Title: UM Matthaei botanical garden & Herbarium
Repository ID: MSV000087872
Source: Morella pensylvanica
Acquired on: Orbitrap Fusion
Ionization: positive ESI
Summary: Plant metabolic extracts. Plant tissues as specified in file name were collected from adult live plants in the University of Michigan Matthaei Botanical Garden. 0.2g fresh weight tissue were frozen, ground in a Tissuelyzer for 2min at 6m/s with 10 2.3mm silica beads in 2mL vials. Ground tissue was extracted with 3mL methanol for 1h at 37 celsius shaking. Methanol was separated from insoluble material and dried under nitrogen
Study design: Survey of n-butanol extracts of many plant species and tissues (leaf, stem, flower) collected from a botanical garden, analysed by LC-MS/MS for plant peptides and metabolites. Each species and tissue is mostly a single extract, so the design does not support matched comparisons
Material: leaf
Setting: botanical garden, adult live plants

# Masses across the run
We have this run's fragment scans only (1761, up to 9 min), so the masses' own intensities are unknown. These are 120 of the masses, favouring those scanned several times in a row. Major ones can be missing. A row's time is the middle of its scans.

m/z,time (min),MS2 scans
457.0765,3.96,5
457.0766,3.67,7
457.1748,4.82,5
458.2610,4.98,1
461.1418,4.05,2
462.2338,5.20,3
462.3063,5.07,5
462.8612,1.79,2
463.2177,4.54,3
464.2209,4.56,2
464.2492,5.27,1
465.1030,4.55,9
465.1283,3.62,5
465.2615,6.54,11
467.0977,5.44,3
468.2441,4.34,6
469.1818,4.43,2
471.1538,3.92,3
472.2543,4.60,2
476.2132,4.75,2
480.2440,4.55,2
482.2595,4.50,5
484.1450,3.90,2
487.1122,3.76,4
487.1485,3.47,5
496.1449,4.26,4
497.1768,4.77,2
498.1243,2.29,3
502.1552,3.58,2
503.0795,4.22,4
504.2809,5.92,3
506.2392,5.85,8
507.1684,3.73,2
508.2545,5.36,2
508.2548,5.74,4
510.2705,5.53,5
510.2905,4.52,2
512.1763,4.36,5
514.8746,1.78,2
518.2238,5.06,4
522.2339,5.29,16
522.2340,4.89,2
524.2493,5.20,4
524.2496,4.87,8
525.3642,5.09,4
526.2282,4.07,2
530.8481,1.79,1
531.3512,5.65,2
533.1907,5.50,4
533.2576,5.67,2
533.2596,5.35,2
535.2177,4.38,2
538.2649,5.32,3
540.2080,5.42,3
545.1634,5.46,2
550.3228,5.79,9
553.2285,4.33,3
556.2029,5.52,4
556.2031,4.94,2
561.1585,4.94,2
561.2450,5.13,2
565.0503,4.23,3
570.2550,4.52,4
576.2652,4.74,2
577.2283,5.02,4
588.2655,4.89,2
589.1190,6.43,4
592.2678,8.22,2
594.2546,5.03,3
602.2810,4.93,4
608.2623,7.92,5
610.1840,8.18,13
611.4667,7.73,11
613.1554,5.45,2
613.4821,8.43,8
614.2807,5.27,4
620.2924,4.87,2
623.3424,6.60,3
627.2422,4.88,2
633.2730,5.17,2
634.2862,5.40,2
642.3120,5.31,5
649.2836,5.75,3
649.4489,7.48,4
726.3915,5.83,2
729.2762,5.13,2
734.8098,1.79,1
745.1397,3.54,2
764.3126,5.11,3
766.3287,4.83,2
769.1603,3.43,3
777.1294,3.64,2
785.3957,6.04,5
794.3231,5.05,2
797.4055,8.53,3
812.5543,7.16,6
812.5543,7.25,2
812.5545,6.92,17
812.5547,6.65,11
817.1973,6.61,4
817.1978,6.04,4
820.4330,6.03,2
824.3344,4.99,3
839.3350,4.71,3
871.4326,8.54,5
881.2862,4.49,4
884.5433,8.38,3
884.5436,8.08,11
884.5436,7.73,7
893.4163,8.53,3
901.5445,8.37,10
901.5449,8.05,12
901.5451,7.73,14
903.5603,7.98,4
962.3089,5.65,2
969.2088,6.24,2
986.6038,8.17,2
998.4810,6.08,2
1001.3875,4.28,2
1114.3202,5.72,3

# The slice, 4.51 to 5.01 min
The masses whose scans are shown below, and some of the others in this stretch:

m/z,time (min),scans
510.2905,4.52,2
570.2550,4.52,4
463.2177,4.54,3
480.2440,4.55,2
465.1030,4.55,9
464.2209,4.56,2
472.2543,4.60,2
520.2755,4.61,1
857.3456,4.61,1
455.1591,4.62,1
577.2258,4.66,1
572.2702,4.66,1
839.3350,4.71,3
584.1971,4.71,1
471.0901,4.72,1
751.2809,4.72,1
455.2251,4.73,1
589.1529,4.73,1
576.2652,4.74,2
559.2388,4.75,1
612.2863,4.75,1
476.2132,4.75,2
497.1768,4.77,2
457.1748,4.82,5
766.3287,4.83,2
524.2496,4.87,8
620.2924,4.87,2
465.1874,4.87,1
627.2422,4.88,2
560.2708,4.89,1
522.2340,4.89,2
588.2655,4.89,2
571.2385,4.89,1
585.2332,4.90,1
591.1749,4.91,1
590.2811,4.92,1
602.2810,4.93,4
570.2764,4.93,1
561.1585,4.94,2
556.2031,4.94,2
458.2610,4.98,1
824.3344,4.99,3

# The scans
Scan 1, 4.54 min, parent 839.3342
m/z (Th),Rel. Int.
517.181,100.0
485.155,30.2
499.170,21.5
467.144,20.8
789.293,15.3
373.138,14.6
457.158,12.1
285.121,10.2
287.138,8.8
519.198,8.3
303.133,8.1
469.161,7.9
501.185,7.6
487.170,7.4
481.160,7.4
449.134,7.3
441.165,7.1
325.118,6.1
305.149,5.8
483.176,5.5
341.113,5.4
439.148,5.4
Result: Likely formula C41H50N4O15 ([M+H]+, ion C41H51N4O15+). Estimated probability 0.93.
Annotated peaks:
  285.121 C13H19NO6+•
  303.133 C16H19N2O4+
  305.149 C16H21N2O4+
  325.118 C18H17N2O4+
  341.113 C18H17N2O5+
  373.138 C19H21N2O6+
  467.144 C24H23N2O8+
  483.176 C25H27N2O8+
  485.155 C24H25N2O9+
  517.181 C25H29N2O10+
  519.198 C25H31N2O10+

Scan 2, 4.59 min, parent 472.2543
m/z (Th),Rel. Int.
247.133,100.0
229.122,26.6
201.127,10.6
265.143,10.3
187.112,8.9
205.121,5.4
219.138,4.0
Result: Likely formula C23H34O9 ([M+NH4]+, ion C23H38NO9+). Estimated probability 0.97. Likely class: Prenol lipids.
Annotated peaks:
  187.112 C13H15O+
  201.127 C14H17O+
  205.121 C13H17O2+
  229.122 C15H17O2+
  247.133 C15H19O3+
  265.143 C15H21O4+

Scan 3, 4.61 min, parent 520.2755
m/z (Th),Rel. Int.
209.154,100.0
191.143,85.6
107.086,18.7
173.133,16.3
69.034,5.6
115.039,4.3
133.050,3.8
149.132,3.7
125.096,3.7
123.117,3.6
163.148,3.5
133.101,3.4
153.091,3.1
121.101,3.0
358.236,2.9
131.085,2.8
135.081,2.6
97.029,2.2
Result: Likely formula C24H38O11 ([M+NH4]+, ion C24H42NO11+). Estimated probability 0.98.
Annotated peaks:
  69.034 C4H5O+
  107.086 C8H11+
  115.039 C5H7O3+
  173.133 C13H17+
  191.143 C13H19O+
  209.154 C13H21O2+
Possible structures for C24H38O11 [M+NH4]+ (probability):
  CC1=C(C=CC(C)OC2OC(COC3OCC(O)C(O)C3O)C(O)C(O)C2O)C(C)(C)CC(=O)C1 9%
  CC(=O)C=CC1=C(C)CC(OC2OC(COC3OCC(O)(CO)C3O)C(O)C(O)C2O)CC1(C)C 3%
  other 88%

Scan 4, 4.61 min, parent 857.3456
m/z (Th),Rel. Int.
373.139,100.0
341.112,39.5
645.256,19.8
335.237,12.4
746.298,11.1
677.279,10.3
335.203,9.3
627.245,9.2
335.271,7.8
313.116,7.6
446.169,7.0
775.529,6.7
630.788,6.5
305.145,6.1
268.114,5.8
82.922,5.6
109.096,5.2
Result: Best ion formula, uncertain: C41H53N4O16+. This ion alone may not settle the call. Estimated probability 0.66.
Annotated peaks:
  305.145 C11H21N4O6+
  335.237 C24H31O+
  335.271 C20H35N2O2+
  341.112 C18H17N2O5+
  373.139 C19H21N2O6+
  627.245 C33H39O12+
  746.298 C35H46N4O14+•

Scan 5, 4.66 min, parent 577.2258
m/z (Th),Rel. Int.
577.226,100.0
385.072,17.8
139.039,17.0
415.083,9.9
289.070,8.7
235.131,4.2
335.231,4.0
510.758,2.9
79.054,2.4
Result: Likely formula C27H38O12 ([M+Na]+, ion C27H38NaO12+). Estimated probability 0.76.
Annotated peaks:
  79.054 C6H7+
  139.039 C7H7O3+
  235.131 C12H20NaO3+
  289.070 C15H13O6+
  385.072 C14H18NaO11+
  415.083 C15H20NaO12+
  577.226 C27H38NaO12+ precursor
Possible structures for C27H38O12 [M+Na]+ (probability):
  CC(=O)OCC1OC(OC(C)C=CC2C(CO)=CC(=O)CC2(C)C)C(OC(C)=O)C(OC(C)=O)C1OC(C)=O 15%
  CC(=O)C=C=C1C(C)(C)CC(OC2OC(COC(C)=O)C(OC(C)=O)C(OC(C)=O)C2OC(C)=O)CC1(C)O 3%
  other 82%

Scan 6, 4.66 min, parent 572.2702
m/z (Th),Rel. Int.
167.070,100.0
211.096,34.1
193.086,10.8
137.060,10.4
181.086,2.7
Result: Appears at about the same time as scan 5, and the two masses fit one molecule, C27H38O12, as [M+Na]+ there and [M+NH4]+ here. So this ion is probably C27H42NO12+.
Annotated peaks:
  137.060 C8H9O2+
  167.070 C9H11O3+
  193.086 C11H13O3+
  211.096 C11H15O4+

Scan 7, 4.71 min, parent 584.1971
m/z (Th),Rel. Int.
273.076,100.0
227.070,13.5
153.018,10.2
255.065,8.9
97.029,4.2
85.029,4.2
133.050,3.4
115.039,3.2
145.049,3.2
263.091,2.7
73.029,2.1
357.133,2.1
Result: Likely formula C26H30O14 ([M+NH4]+, ion C26H34NO14+). Estimated probability 0.99.
Annotated peaks:
  85.029 C4H5O2+
  97.029 C5H5O2+
  153.018 C7H5O4+
  227.070 C14H11O3+
  255.065 C15H11O4+
  273.076 C15H13O5+

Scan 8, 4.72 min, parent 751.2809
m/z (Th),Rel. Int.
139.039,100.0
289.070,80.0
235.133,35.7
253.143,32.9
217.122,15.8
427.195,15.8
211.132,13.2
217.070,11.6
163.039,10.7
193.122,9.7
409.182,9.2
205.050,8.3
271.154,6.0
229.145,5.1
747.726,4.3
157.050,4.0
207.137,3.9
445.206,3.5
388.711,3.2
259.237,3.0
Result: Best ion formula, uncertain: C37H43N4O13+. This scan alone may not settle the call. Estimated probability 0.72.
Annotated peaks:
  139.039 C7H7O3+
  157.050 C7H9O4+
  163.039 C9H7O3+
  193.122 C12H17O2+
  205.050 C11H9O4+
  217.070 C9H13O6+
  217.122 C14H17O2+
  235.133 C14H19O3+
  253.143 C14H21O4+
  271.154 C14H23O5+
  289.070 C15H13O6+
  409.182 C16H29N2O10+
Possible structures for C37H42N4O13 [M+H]+ (probability):
  Aldoxorubicin, COc1cccc2c1C(=O)c1c(O)c3c(c(O)c1C2=O)CC(O)(C(CO)=NNC(=O)CCCCCN1C(=O)C=CC1=O)CC3OC1CC(N)C(O)C(C)O1 20%
  other 80%

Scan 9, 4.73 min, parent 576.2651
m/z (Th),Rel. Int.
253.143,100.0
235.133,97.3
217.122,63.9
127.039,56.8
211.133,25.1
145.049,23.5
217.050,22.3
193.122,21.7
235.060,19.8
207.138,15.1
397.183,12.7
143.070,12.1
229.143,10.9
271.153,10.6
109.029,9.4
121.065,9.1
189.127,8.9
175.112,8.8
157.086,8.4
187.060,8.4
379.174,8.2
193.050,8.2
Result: Likely formula C26H38O13 ([M+NH4]+, ion C26H42NO13+). Estimated probability 0.85.
Annotated peaks:
  109.029 C6H5O2+
  121.065 C8H9O+
  127.039 C6H7O3+
  143.070 C7H11O3+
  145.049 C6H9O4+
  157.086 C8H13O3+
  175.112 C12H15O+
  187.060 C8H11O5+
  189.127 C13H17O+
  193.050 C10H9O4+
  193.122 C12H17O2+
  207.138 C13H19O2+
  211.133 C12H19O3+
  217.050 C12H9O4+
  217.122 C14H17O2+
  229.143 C12H21O4+
  235.060 C12H11O5+
  235.133 C14H19O3+
  253.143 C14H21O4+
  271.153 C14H23O5+
  379.174 C20H27O7+

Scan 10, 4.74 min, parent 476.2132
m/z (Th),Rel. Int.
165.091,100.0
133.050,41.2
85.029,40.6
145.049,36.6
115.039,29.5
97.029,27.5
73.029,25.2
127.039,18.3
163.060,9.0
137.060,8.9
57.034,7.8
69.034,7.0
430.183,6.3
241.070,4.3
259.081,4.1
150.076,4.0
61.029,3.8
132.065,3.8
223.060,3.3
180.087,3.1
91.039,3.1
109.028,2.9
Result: Likely formula C21H30O11 ([M+NH4]+, ion C21H34NO11+). Estimated probability 0.99. Likely class: Organooxygen compounds.
Annotated peaks:
  57.034 C3H5O+
  69.034 C4H5O+
  73.029 C3H5O2+
  85.029 C4H5O2+
  97.029 C5H5O2+
  115.039 C5H7O3+
  127.039 C6H7O3+
  133.050 C5H9O4+
  137.060 C8H9O2+
  145.049 C6H9O4+
  163.060 C6H11O5+
  165.091 C10H13O2+
  241.070 C11H13O6+
  259.081 C11H15O7+
Possible structures for C21H30O11 [M+NH4]+ (probability):
  Gein, C=CCc1ccc(OC2OC(COC3OCC(O)C(O)C3O)C(O)C(O)C2O)c(OC)c1 44%
  other 56%

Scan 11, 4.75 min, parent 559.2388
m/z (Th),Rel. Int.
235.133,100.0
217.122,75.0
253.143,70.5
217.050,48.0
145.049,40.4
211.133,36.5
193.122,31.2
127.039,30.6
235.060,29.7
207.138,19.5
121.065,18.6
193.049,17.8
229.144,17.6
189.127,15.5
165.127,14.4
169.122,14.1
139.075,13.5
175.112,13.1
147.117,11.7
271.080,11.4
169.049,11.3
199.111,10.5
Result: Appears at about the same time as scan 9, and together they fit one molecule, C26H38O13, as [M+NH4]+ there and [M+H]+ here. So this ion is probably C26H39O13+.
Annotated peaks:
  121.065 C8H9O+
  127.039 C6H7O3+
  139.075 C8H11O2+
  145.049 C6H9O4+
  147.117 C11H15+
  165.127 C11H17O+
  169.049 C8H9O4+
  169.122 C10H17O2+
  175.112 C12H15O+
  189.127 C13H17O+
  193.049 C10H9O4+
  193.122 C12H17O2+
  199.111 C14H15O+
  207.138 C13H19O2+
  211.133 C12H19O3+
  217.050 C12H9O4+
  217.122 C14H17O2+
  229.144 C12H21O4+
  235.060 C12H11O5+
  235.133 C14H19O3+
  253.143 C14H21O4+
  271.080 C12H15O7+

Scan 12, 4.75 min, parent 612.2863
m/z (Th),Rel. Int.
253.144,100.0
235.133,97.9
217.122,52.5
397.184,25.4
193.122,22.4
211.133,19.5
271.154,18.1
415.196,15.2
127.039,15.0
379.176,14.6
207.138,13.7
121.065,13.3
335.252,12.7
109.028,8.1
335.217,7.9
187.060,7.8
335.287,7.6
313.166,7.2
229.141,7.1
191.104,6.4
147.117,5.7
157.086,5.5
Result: Likely formula C26H42O15 ([M+NH4]+, ion C26H46NO15+). Estimated probability 0.96.
Annotated peaks:
  109.028 C6H5O2+
  121.065 C8H9O+
  127.039 C6H7O3+
  147.117 C11H15+
  157.086 C8H13O3+
  187.060 C8H11O5+
  193.122 C12H17O2+
  207.138 C13H19O2+
  211.133 C12H19O3+
  217.122 C14H17O2+
  235.133 C14H19O3+
  253.144 C14H21O4+
  271.154 C14H23O5+
  313.166 C16H25O6+
  415.196 C20H31O9+

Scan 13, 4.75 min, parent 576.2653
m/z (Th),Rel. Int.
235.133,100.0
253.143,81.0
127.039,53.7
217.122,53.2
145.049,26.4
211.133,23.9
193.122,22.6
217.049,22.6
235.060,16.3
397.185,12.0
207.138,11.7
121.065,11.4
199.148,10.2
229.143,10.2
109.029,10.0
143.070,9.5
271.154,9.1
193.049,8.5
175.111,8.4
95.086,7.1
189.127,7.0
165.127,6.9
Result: Likely formula C26H38O13 ([M+NH4]+, ion C26H42NO13+). Estimated probability 0.85.
Annotated peaks:
  95.086 C7H11+
  109.029 C6H5O2+
  121.065 C8H9O+
  127.039 C6H7O3+
  143.070 C7H11O3+
  145.049 C6H9O4+
  165.127 C11H17O+
  175.111 C12H15O+
  189.127 C13H17O+
  193.049 C10H9O4+
  193.122 C12H17O2+
  199.148 C15H19+
  207.138 C13H19O2+
  211.133 C12H19O3+
  217.049 C12H9O4+
  217.122 C14H17O2+
  229.143 C12H21O4+
  235.060 C12H11O5+
  235.133 C14H19O3+
  253.143 C14H21O4+
  271.154 C14H23O5+
  397.185 C20H29O8+

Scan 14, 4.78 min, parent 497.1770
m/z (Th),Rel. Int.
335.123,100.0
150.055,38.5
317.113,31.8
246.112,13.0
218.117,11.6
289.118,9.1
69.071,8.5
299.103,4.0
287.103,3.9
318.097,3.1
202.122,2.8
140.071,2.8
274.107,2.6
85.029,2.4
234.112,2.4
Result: Likely formula C22H28N2O11 ([M+H]+, ion C22H29N2O11+). Estimated probability 0.72.
Annotated peaks:
  69.071 C5H9+
  150.055 C8H8NO2+
  218.117 C13H16NO2+
  246.112 C14H16NO3+
  289.118 C15H17N2O4+
  299.103 C16H15N2O4+
  317.113 C16H17N2O5+
  335.123 C16H19N2O6+

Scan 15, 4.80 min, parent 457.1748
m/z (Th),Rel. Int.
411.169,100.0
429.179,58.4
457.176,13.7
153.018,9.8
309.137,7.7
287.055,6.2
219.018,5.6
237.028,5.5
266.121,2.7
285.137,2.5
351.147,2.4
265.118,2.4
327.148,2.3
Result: Neutral losses: CO to 429.179, CH2O2 to 411.169. Formula: undetermined. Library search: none.

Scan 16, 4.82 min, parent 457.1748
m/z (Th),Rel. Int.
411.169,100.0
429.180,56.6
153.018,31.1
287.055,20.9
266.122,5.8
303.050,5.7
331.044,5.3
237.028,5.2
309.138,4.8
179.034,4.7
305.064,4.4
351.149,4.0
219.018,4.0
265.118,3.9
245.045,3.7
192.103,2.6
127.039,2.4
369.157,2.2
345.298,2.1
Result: Neutral losses: CO to 429.180, CH2O2 to 411.169. Formula: undetermined. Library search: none.

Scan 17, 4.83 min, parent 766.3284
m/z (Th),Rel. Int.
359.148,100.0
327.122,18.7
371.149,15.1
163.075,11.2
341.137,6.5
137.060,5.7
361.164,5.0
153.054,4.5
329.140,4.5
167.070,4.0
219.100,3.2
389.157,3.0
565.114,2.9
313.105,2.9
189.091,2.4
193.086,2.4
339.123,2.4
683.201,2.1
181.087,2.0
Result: Likely formula C37H48O16 ([M+NH4]+, ion C37H52NO16+). Estimated probability 0.99.
Annotated peaks:
  137.060 C8H9O2+
  153.054 C8H9O3+
  163.075 C10H11O2+
  167.070 C9H11O3+
  327.122 C19H19O5+
  329.140 C19H21O5+
  341.137 C20H21O5+
  359.148 C20H23O6+
  361.164 C20H25O6+
  371.149 C21H23O6+

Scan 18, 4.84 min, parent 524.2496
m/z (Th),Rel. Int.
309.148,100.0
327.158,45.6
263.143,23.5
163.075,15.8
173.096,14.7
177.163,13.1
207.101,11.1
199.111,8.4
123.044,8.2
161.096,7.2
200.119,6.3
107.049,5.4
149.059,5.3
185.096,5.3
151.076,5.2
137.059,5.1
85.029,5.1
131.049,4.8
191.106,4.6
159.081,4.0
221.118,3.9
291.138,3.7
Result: Likely formula C26H34O10 ([M+NH4]+, ion C26H38NO10+). Estimated probability 0.96.
Annotated peaks:
  85.029 C4H5O2+
  107.049 C7H7O+
  123.044 C7H7O2+
  131.049 C9H7O+
  137.059 C8H9O2+
  149.059 C9H9O2+
  151.076 C9H11O2+
  159.081 C11H11O+
  161.096 C11H13O+
  163.075 C10H11O2+
  173.096 C12H13O+
  177.163 C13H21+
  185.096 C13H13O+
  191.106 C12H15O2+
  199.111 C14H15O+
  207.101 C12H15O3+
  263.143 C19H19O+
  327.158 C20H23O4+

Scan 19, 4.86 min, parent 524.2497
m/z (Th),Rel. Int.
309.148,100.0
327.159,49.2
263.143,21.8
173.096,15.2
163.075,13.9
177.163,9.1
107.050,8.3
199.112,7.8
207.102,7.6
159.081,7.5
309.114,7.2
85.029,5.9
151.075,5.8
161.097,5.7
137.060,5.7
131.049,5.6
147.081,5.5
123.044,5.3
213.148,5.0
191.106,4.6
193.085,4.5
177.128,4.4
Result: Likely formula C26H34O10 ([M+NH4]+, ion C26H38NO10+). Estimated probability 0.96.
Annotated peaks:
  85.029 C4H5O2+
  107.050 C7H7O+
  123.044 C7H7O2+
  131.049 C9H7O+
  137.060 C8H9O2+
  147.081 C10H11O+
  151.075 C9H11O2+
  159.081 C11H11O+
  161.097 C11H13O+
  163.075 C10H11O2+
  173.096 C12H13O+
  177.128 C12H17O+
  177.163 C13H21+
  193.085 C11H13O3+
  199.112 C14H15O+
  207.102 C12H15O3+
  213.148 C12H21O3+
  263.143 C19H19O+
  327.159 C20H23O4+

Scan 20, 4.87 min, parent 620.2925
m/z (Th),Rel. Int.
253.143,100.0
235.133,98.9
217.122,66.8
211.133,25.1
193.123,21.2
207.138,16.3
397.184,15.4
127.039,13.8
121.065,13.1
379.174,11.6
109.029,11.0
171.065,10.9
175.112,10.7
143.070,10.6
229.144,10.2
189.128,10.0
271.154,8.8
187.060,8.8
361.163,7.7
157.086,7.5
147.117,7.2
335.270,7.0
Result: Likely formula C28H42O14 ([M+NH4]+, ion C28H46NO14+). Estimated probability 0.76.
Annotated peaks:
  109.029 C6H5O2+
  121.065 C8H9O+
  127.039 C6H7O3+
  143.070 C7H11O3+
  147.117 C11H15+
  157.086 C8H13O3+
  171.065 C8H11O4+
  175.112 C12H15O+
  187.060 C8H11O5+
  189.128 C13H17O+
  193.123 C12H17O2+
  207.138 C13H19O2+
  211.133 C12H19O3+
  217.122 C14H17O2+
  229.144 C12H21O4+
  235.133 C14H19O3+
  253.143 C14H21O4+
  271.154 C14H23O5+
  379.174 C20H27O7+

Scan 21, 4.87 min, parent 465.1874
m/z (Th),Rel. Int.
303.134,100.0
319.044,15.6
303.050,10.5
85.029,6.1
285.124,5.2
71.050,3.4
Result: Likely formula C22H28N2O9 ([M+H]+, ion C22H29N2O9+). Estimated probability 0.78.
Annotated peaks:
  85.029 C4H5O2+
  285.124 C16H17N2O3+
  303.050 C15H11O7+
  303.134 C16H19N2O4+
  319.044 C15H11O8+

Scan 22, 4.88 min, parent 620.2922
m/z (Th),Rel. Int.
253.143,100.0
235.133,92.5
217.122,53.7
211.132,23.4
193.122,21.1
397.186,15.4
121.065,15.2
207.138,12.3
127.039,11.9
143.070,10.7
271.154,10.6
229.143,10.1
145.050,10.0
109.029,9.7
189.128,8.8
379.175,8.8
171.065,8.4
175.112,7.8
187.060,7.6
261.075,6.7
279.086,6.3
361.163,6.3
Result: Likely formula C28H42O14 ([M+NH4]+, ion C28H46NO14+). Estimated probability 0.76.
Annotated peaks:
  109.029 C6H5O2+
  121.065 C8H9O+
  127.039 C6H7O3+
  143.070 C7H11O3+
  145.050 C6H9O4+
  171.065 C8H11O4+
  175.112 C12H15O+
  187.060 C8H11O5+
  189.128 C13H17O+
  193.122 C12H17O2+
  207.138 C13H19O2+
  211.132 C12H19O3+
  217.122 C14H17O2+
  229.143 C12H21O4+
  235.133 C14H19O3+
  253.143 C14H21O4+
  261.075 C14H13O5+
  271.154 C14H23O5+
  279.086 C14H15O6+
  379.175 C20H27O7+
  397.186 C20H29O8+

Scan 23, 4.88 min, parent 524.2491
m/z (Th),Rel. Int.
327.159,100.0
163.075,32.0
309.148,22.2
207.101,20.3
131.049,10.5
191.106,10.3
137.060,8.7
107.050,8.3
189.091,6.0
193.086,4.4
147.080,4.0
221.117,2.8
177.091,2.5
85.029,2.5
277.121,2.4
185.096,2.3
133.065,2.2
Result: Likely formula C26H34O10 ([M+NH4]+, ion C26H38NO10+). Estimated probability 0.98.
Annotated peaks:
  107.050 C7H7O+
  131.049 C9H7O+
  137.060 C8H9O2+
  163.075 C10H11O2+
  189.091 C12H13O2+
  191.106 C12H15O2+
  193.086 C11H13O3+
  207.101 C12H15O3+
  327.159 C20H23O4+

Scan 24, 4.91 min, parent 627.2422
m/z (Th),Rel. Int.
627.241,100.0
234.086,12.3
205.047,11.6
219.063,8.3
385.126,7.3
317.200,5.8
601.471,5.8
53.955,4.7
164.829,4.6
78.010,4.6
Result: [M+Na]+ of C31H40O12; a weak lead is COc1cc(C(O)C(CO)Oc2ccc(C(O)C(CO)Oc3c(OC)cc(CCCO)cc3OC)cc2OC)ccc1O or something close to it. This scan alone may not settle the call. Estimated probability 0.51.
Annotated peaks:
  205.047 C9H10NaO4+
  219.063 C10H12NaO4+
  234.086 C11H15NaO4+•
  385.126 C19H22NaO7+
  627.241 C31H40NaO12+ precursor
Possible structures for C31H40O12 [M+Na]+ (probability):
  COc1cc(C(O)C(CO)Oc2ccc(C(O)C(CO)Oc3c(OC)cc(CCCO)cc3OC)cc2OC)ccc1O 33%
  other 67%

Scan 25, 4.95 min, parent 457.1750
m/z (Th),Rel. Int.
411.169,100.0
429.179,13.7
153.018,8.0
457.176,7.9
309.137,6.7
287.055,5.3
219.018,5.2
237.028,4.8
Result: Neutral losses: CO to 429.179, CH2O2 to 411.169. Formula: undetermined. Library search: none.

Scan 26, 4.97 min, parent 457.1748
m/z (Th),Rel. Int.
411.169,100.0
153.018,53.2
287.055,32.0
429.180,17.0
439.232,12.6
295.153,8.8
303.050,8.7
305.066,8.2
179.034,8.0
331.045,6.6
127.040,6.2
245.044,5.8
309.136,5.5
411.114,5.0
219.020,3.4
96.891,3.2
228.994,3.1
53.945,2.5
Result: Neutral losses: CO to 429.180, CH2O2 to 411.169. By mass alone: 127.040 C6H7O3+. Formula: undetermined. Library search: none.

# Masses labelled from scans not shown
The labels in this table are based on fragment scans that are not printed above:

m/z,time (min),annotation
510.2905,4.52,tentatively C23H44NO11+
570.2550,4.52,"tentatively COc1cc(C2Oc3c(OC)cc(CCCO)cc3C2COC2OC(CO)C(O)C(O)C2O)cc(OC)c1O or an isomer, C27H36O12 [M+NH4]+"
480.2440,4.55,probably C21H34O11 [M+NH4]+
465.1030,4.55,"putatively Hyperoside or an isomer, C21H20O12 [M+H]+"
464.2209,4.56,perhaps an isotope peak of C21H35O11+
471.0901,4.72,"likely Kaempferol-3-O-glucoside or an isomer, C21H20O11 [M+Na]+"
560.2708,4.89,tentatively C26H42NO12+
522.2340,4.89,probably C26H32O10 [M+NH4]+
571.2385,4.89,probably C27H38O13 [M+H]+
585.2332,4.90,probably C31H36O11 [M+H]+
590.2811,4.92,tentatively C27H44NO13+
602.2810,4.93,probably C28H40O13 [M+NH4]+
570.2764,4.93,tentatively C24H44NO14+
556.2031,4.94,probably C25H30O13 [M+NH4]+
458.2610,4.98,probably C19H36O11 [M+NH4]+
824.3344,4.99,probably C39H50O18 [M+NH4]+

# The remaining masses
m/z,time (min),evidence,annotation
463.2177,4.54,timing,probably [M+H]+ of the molecule that gives 480.2440 (C21H34O11)
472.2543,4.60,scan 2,probably C23H34O9 [M+NH4]+
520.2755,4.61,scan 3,probably C24H38O11 [M+NH4]+
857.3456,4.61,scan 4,tentatively C41H53N4O16+
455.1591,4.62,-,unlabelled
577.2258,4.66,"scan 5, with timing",probably [M+Na]+ of the molecule that gives 572.2702 (C27H38O12)
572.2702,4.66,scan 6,probably C27H38O12 [M+NH4]+
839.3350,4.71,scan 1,probably C41H50N4O15 [M+H]+
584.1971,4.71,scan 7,probably C26H30O14 [M+NH4]+
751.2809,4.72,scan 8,tentatively C37H43N4O13+
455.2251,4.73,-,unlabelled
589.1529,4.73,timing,probably [M+Na]+ of the molecule that gives 584.1971 (C26H30O14)
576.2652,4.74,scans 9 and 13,probably C26H38O13 [M+NH4]+
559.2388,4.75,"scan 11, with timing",probably [M+H]+ of the molecule that gives 576.2652 (C26H38O13)
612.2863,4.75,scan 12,probably C26H42O15 [M+NH4]+
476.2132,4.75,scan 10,probably C21H30O11 [M+NH4]+
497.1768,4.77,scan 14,probably C22H28N2O11 [M+H]+
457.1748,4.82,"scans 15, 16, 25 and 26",unlabelled
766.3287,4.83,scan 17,probably C37H48O16 [M+NH4]+
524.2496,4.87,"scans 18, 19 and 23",probably C26H34O10 [M+NH4]+
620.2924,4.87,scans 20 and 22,probably C28H42O14 [M+NH4]+
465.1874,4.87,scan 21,probably C22H28N2O9 [M+H]+
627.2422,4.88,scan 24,"tentatively COc1cc(C(O)C(CO)Oc2ccc(C(O)C(CO)Oc3c(OC)cc(CCCO)cc3OC)cc2OC)ccc1O or an isomer, C31H40O12 [M+Na]+"
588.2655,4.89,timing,probably [M+NH4]+ of the molecule that gives 571.2385 (C27H38O13)
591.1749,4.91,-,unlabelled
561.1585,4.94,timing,probably [M+Na]+ of the molecule that gives 556.2031 (C25H30O13)

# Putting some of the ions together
- At 4.55 min, 2 masses probably come from one molecule, C21H34O11: 480.2440 [M+NH4]+ and 463.2177 [M+H]+.
- At 4.66 min, 2 masses probably come from one molecule, C27H38O12: 572.2702 [M+NH4]+ and 577.2258 [M+Na]+.
- At 4.71 min, 2 masses probably come from one molecule, C26H30O14: 584.1971 [M+NH4]+ and 589.1529 [M+Na]+.
- At 4.74 min, 2 masses probably come from one molecule, C26H38O13: 576.2652 [M+NH4]+ and 559.2388 [M+H]+.
- At 4.89 min, 2 masses probably come from one molecule, C27H38O13: 571.2385 [M+H]+ and 588.2655 [M+NH4]+.
- At 4.94 min, 2 masses probably come from one molecule, C25H30O13: 556.2031 [M+NH4]+ and 561.1585 [M+Na]+.